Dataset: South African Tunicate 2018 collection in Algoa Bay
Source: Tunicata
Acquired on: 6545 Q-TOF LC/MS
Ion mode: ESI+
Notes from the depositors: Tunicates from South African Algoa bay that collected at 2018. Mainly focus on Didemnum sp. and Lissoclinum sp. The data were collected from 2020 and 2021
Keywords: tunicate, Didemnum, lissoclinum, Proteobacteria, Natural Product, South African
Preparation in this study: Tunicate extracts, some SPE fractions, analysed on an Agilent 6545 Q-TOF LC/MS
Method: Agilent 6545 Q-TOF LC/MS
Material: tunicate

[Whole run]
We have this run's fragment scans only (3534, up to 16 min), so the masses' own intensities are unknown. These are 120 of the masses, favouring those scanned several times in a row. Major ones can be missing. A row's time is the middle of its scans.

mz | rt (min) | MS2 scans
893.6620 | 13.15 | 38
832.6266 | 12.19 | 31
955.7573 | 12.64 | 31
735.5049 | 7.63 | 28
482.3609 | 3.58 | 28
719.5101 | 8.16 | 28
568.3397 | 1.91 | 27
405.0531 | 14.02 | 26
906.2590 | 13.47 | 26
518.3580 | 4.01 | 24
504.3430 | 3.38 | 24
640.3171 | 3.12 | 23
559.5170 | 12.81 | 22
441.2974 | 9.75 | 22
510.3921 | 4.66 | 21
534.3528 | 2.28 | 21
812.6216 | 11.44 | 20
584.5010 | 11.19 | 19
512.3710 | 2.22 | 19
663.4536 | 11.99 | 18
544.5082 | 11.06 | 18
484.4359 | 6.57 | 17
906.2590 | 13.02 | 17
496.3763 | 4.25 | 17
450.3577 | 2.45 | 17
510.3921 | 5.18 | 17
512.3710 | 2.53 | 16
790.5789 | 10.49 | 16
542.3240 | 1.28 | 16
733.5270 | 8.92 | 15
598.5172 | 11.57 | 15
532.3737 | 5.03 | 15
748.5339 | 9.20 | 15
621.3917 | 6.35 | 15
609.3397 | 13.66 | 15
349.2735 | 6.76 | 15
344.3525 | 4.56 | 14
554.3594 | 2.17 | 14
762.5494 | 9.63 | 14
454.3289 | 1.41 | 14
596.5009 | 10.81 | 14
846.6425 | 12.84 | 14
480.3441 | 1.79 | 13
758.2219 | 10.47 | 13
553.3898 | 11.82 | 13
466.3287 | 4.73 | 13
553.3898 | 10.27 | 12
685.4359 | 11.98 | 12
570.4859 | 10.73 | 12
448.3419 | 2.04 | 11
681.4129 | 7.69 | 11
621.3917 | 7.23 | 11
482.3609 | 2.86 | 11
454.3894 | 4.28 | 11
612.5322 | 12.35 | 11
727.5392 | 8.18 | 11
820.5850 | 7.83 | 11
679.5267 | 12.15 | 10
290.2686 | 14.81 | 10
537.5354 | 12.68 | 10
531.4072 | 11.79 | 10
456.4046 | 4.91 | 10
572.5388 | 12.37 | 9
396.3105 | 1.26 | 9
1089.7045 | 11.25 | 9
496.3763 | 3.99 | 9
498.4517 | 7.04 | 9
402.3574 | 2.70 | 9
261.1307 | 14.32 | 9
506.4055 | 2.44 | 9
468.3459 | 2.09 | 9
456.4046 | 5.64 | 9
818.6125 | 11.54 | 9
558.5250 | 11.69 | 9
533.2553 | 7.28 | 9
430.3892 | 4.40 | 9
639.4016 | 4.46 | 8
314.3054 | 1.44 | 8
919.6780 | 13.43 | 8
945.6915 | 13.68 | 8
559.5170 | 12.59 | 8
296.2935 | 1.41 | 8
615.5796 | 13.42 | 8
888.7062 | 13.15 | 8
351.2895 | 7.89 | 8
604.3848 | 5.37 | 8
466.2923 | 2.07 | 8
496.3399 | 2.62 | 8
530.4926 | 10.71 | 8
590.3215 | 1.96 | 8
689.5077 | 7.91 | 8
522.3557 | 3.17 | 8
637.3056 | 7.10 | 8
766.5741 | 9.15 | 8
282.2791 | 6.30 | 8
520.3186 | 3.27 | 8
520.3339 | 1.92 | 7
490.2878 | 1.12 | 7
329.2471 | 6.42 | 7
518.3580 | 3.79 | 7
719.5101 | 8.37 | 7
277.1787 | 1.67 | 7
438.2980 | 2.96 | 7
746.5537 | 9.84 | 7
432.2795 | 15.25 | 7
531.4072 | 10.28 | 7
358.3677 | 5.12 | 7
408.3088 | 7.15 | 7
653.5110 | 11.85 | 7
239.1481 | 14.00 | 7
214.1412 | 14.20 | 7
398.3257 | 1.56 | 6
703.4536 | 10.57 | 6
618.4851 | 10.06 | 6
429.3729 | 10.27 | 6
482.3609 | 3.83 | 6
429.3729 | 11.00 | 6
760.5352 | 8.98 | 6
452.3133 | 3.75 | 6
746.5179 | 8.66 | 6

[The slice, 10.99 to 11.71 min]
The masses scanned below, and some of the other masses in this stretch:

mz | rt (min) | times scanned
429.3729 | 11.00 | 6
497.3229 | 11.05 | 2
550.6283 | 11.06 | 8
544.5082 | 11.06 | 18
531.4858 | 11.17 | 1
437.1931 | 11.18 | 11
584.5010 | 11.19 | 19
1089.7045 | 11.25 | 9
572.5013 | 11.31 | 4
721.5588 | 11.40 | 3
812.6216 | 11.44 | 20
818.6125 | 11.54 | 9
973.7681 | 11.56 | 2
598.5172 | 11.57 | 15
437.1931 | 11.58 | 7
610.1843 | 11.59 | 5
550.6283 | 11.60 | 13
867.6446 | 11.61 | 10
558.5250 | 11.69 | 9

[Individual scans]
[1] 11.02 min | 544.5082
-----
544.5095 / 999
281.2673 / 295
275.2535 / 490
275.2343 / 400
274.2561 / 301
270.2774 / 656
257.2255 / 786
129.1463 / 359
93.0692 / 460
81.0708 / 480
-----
Tentative composition C36H66NO2+. This scan alone may not settle the call.

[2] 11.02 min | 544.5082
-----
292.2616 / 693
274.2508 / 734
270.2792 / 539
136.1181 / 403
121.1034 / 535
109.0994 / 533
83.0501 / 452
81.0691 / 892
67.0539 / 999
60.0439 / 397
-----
Tentative composition C36H66NO2+. (p = 0.63).
Peak formulas, by exact mass: 292.2616 C19H34NO+ | 274.2508 C19H32N+ | 270.2792 C17H36NO+ | 81.0691 C6H9+ | 67.0539 C5H7+ | 60.0439 C2H6NO+

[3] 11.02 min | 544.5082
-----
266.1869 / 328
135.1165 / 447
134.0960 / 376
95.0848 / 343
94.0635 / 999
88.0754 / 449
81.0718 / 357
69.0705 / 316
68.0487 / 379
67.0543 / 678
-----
Tentative composition C36H66NO2+. This scan alone may not settle the call. (p = 0.71).
Peak formulas, by exact mass: 135.1165 C10H15+ | 95.0848 C7H11+ | 69.0705 C5H9+ | 67.0543 C5H7+

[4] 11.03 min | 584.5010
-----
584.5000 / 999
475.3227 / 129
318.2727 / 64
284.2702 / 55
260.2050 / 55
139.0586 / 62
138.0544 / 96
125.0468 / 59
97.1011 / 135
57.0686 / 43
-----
Tentative composition C36H67NNaO3+. Another ion of the same compound would help confirm this.

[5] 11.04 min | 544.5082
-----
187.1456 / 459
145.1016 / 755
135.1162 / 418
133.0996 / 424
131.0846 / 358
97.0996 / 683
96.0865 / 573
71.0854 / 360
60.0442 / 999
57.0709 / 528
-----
Tentative composition C36H66NO2+. This scan alone may not settle the call. (p = 0.71).
Peak formulas, by exact mass: 145.1016 C11H13+ | 135.1162 C10H15+ | 131.0846 C10H11+ | 71.0854 C5H11+

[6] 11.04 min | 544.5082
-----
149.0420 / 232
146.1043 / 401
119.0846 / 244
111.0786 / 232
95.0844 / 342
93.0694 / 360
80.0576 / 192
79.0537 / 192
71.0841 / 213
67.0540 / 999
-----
Likely the lipid FA 36:5 (C36H62O2, [M+NH4]+). (p = 0.70).
Peak formulas, by exact mass: 119.0846 C9H11+ | 95.0844 C7H11+ | 93.0694 C7H9+ | 79.0537 C6H7+ | 67.0540 C5H7+

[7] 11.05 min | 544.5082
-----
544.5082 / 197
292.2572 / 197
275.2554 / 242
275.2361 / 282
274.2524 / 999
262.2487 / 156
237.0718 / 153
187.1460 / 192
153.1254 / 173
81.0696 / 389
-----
Tentative composition C36H66NO2+. This scan alone may not settle the call. (p = 0.71).
Peak formulas, by exact mass: 544.5082 C36H66NO2+ precursor | 275.2361 C19H31O+ | 274.2524 C19H32N+ | 81.0696 C6H9+

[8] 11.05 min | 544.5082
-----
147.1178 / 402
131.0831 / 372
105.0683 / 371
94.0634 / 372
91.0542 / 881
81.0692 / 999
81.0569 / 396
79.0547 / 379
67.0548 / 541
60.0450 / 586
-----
Tentative composition C36H66NO2+. This scan alone may not settle the call. (p = 0.71).
Peak formulas, by exact mass: 91.0542 C7H7+ | 81.0692 C6H9+ | 79.0547 C6H7+ | 67.0548 C5H7+

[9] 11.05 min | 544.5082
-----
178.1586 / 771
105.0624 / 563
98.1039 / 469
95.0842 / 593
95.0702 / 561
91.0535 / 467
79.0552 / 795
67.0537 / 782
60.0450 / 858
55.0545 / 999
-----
Tentative composition C36H66NO2+.

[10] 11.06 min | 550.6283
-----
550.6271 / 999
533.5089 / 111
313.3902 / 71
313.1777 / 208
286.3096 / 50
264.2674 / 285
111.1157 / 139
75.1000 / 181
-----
The ion is C38H80N+.

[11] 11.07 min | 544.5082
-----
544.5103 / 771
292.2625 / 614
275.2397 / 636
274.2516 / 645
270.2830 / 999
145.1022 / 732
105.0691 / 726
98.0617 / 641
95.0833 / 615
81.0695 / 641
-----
Tentative composition C36H66NO2+. This scan alone may not settle the call.

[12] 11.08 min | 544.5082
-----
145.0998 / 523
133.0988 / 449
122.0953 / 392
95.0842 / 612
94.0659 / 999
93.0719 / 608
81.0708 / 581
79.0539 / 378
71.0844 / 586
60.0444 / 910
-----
Tentative composition C36H66NO2+. This scan alone may not settle the call.

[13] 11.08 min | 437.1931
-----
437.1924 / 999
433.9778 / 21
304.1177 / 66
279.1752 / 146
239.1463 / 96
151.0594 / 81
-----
Tentative composition C24H30NaO6+. This scan alone may not settle the call.

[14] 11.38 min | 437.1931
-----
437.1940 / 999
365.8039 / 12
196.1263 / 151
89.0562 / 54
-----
Tentative composition C24H30NaO6+. This scan alone may not settle the call.

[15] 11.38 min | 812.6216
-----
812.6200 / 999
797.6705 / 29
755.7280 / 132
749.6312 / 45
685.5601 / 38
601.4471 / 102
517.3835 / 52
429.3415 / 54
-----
Tentative composition C44H87NNaO10+. This scan alone may not settle the call.

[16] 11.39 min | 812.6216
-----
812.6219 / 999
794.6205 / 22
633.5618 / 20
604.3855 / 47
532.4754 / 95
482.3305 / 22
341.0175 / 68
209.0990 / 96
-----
Tentative composition C44H87NNaO10+. This scan alone may not settle the call.

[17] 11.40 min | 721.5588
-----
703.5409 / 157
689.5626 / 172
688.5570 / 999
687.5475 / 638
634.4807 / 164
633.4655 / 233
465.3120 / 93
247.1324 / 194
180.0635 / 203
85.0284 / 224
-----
Small ions: 85.0284 C4H5O2+. Ranked ion formulas (unconfirmed): C38H77N2O10+ 0.09. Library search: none.

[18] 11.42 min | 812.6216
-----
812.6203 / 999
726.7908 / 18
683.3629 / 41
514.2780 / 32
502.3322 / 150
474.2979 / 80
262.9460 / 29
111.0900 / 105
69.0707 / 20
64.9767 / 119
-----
Tentative composition C44H87NNaO10+. This scan alone may not settle the call.

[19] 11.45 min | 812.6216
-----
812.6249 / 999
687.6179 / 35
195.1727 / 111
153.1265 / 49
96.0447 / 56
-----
Tentative composition C44H87NNaO10+. This scan alone may not settle the call. (p = 0.81).
Peak formulas, by exact mass: 812.6249 C44H87NNaO10+ precursor | 195.1727 C13H23O+ | 153.1265 C10H17O+ | 96.0447 C5H6NO+

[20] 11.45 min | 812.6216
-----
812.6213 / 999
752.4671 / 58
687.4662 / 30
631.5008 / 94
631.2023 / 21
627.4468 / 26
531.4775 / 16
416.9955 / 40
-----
Tentative composition C44H87NNaO10+. This scan alone may not settle the call.

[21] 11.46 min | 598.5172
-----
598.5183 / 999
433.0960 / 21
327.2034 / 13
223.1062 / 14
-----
Tentative composition C37H69NNaO3+. Another ion of the same compound would help confirm this.

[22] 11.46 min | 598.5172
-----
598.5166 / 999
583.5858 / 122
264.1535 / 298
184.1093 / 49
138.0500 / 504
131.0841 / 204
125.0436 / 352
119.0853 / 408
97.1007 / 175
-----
Small ions: 119.0853 C9H11+, 97.1007 C7H13+. No formula scored well. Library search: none.

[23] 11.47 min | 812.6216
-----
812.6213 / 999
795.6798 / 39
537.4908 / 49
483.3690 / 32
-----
Tentative composition C44H87NNaO10+. This scan alone may not settle the call.

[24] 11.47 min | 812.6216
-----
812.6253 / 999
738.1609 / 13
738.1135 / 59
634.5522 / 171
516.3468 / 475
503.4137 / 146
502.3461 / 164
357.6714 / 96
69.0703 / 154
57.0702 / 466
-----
Small ions: 69.0703 C5H9+, 57.0702 C4H9+. No formula scored well. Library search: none.

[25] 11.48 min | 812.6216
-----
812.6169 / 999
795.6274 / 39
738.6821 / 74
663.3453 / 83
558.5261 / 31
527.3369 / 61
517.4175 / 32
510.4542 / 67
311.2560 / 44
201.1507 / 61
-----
Tentative composition C44H87NNaO10+. This scan alone may not settle the call.

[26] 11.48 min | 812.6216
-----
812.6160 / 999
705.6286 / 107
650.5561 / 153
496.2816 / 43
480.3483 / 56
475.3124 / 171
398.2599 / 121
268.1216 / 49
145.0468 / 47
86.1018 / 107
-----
Tentative composition C44H87NNaO10+. This scan alone may not settle the call.

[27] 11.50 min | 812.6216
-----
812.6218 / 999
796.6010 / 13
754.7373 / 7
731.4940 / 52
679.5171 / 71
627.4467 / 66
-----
Tentative composition C44H87NNaO10+. This scan alone may not settle the call.

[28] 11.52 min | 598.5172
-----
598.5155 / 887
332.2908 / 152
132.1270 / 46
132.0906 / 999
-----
Tentatively the lipid Cer 37:3;O2 (C37H69NO3, [M+Na]+). Another ion of the same compound would help confirm this. (p = 0.64).
Peak formulas, by exact mass: 598.5155 C37H69NNaO3+ precursor | 332.2908 C20H39NNaO+

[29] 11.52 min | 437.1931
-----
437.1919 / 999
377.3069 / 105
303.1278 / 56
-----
Tentative composition C24H30NaO6+. This scan alone may not settle the call.

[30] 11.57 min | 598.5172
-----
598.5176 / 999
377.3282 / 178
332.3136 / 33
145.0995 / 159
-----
Tentative composition C37H69NNaO3+. Another ion of the same compound would help confirm this. (p = 0.79).
Peak formulas, by exact mass: 598.5176 C37H69NNaO3+ precursor | 377.3282 C24H43NO2+• | 332.3136 C19H42NO3+

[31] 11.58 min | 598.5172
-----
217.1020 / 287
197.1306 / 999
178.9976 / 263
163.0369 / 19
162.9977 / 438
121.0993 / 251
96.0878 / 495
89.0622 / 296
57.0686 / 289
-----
Tentative composition C37H69NNaO3+. Another ion of the same compound would help confirm this.

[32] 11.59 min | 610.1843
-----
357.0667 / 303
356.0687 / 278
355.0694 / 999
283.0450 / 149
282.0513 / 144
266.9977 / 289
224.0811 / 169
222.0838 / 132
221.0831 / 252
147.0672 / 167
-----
Reads as siloxane background ion. (p = 0.95)

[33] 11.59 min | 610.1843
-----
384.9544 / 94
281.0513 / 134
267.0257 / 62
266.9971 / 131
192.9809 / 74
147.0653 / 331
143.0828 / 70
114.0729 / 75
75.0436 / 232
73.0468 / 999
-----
Reads as siloxane background ion. (p = 0.95)

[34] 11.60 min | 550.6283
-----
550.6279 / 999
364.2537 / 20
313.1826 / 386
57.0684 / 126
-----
Tentative composition C38H80N+.

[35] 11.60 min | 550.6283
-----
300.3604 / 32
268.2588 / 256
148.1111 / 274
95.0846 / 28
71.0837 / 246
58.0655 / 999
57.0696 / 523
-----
The ion is C38H80N+. (p = 0.94).
Peak formulas, by exact mass: 58.0655 C3H8N+ | 57.0696 C4H9+

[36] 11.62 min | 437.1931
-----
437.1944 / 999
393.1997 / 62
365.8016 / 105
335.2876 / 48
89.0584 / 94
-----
Tentative composition C24H30NaO6+. This scan alone may not settle the call.

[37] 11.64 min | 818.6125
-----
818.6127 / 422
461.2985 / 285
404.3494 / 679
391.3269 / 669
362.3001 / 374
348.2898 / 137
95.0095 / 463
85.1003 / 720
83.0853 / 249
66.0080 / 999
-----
Small ions: 85.1003 C6H13+, 83.0853 C6H11+. No formula scored well. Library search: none.

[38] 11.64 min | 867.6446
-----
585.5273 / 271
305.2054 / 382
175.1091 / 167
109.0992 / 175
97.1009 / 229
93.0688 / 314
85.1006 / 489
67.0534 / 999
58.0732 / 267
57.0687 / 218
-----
Tentative composition C55H88NaO6+.
Peak formulas, by exact mass: 175.1091 C10H16NaO+ | 97.1009 C7H13+ | 93.0688 C7H9+ | 85.1006 C6H13+ | 67.0534 C5H7+ | 57.0687 C4H9+

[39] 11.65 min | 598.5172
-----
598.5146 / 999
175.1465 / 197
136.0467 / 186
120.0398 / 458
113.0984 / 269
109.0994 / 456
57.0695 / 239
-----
Tentative composition C37H69NNaO3+. Another ion of the same compound would help confirm this.

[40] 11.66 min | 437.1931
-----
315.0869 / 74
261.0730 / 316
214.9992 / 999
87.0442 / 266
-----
Tentative composition C24H30NaO6+.

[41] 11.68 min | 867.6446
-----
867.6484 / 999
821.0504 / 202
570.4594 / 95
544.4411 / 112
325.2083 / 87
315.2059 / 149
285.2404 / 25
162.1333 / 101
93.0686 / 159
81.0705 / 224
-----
Tentative composition C55H88NaO6+.
Peak formulas, by exact mass: 867.6484 C55H88NaO6+ precursor | 285.2404 C17H33O3+ | 93.0686 C7H9+ | 81.0705 C6H9+

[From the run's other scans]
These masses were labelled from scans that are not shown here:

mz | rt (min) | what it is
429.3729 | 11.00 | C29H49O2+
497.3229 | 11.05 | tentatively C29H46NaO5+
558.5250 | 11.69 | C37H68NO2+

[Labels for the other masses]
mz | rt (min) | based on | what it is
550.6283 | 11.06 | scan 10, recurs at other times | probably C38H80N+ (perhaps background, or a peak's tail)
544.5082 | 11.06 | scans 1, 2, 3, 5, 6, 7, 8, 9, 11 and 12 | likely FA 36:5, C36H62O2 [M+NH4]+
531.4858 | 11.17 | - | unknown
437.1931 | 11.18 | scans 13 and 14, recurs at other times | tentatively C24H30NaO6+ (perhaps background, or a peak's tail)
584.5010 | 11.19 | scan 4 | tentatively C36H67NNaO3+
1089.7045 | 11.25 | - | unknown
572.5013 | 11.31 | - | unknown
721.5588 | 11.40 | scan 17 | unknown
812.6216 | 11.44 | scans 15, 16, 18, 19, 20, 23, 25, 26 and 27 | tentatively C44H87NNaO10+
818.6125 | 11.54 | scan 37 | unknown
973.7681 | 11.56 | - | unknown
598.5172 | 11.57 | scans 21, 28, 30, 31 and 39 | tentatively Cer 37:3;O2, C37H69NO3 [M+Na]+
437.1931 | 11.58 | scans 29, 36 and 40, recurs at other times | tentatively C24H30NaO6+ (perhaps background, or a peak's tail)
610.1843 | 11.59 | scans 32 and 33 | probably a siloxane background ion
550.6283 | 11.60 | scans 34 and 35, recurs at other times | tentatively C38H80N+ (perhaps background, or a peak's tail)
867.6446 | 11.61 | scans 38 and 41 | tentatively C55H88NaO6+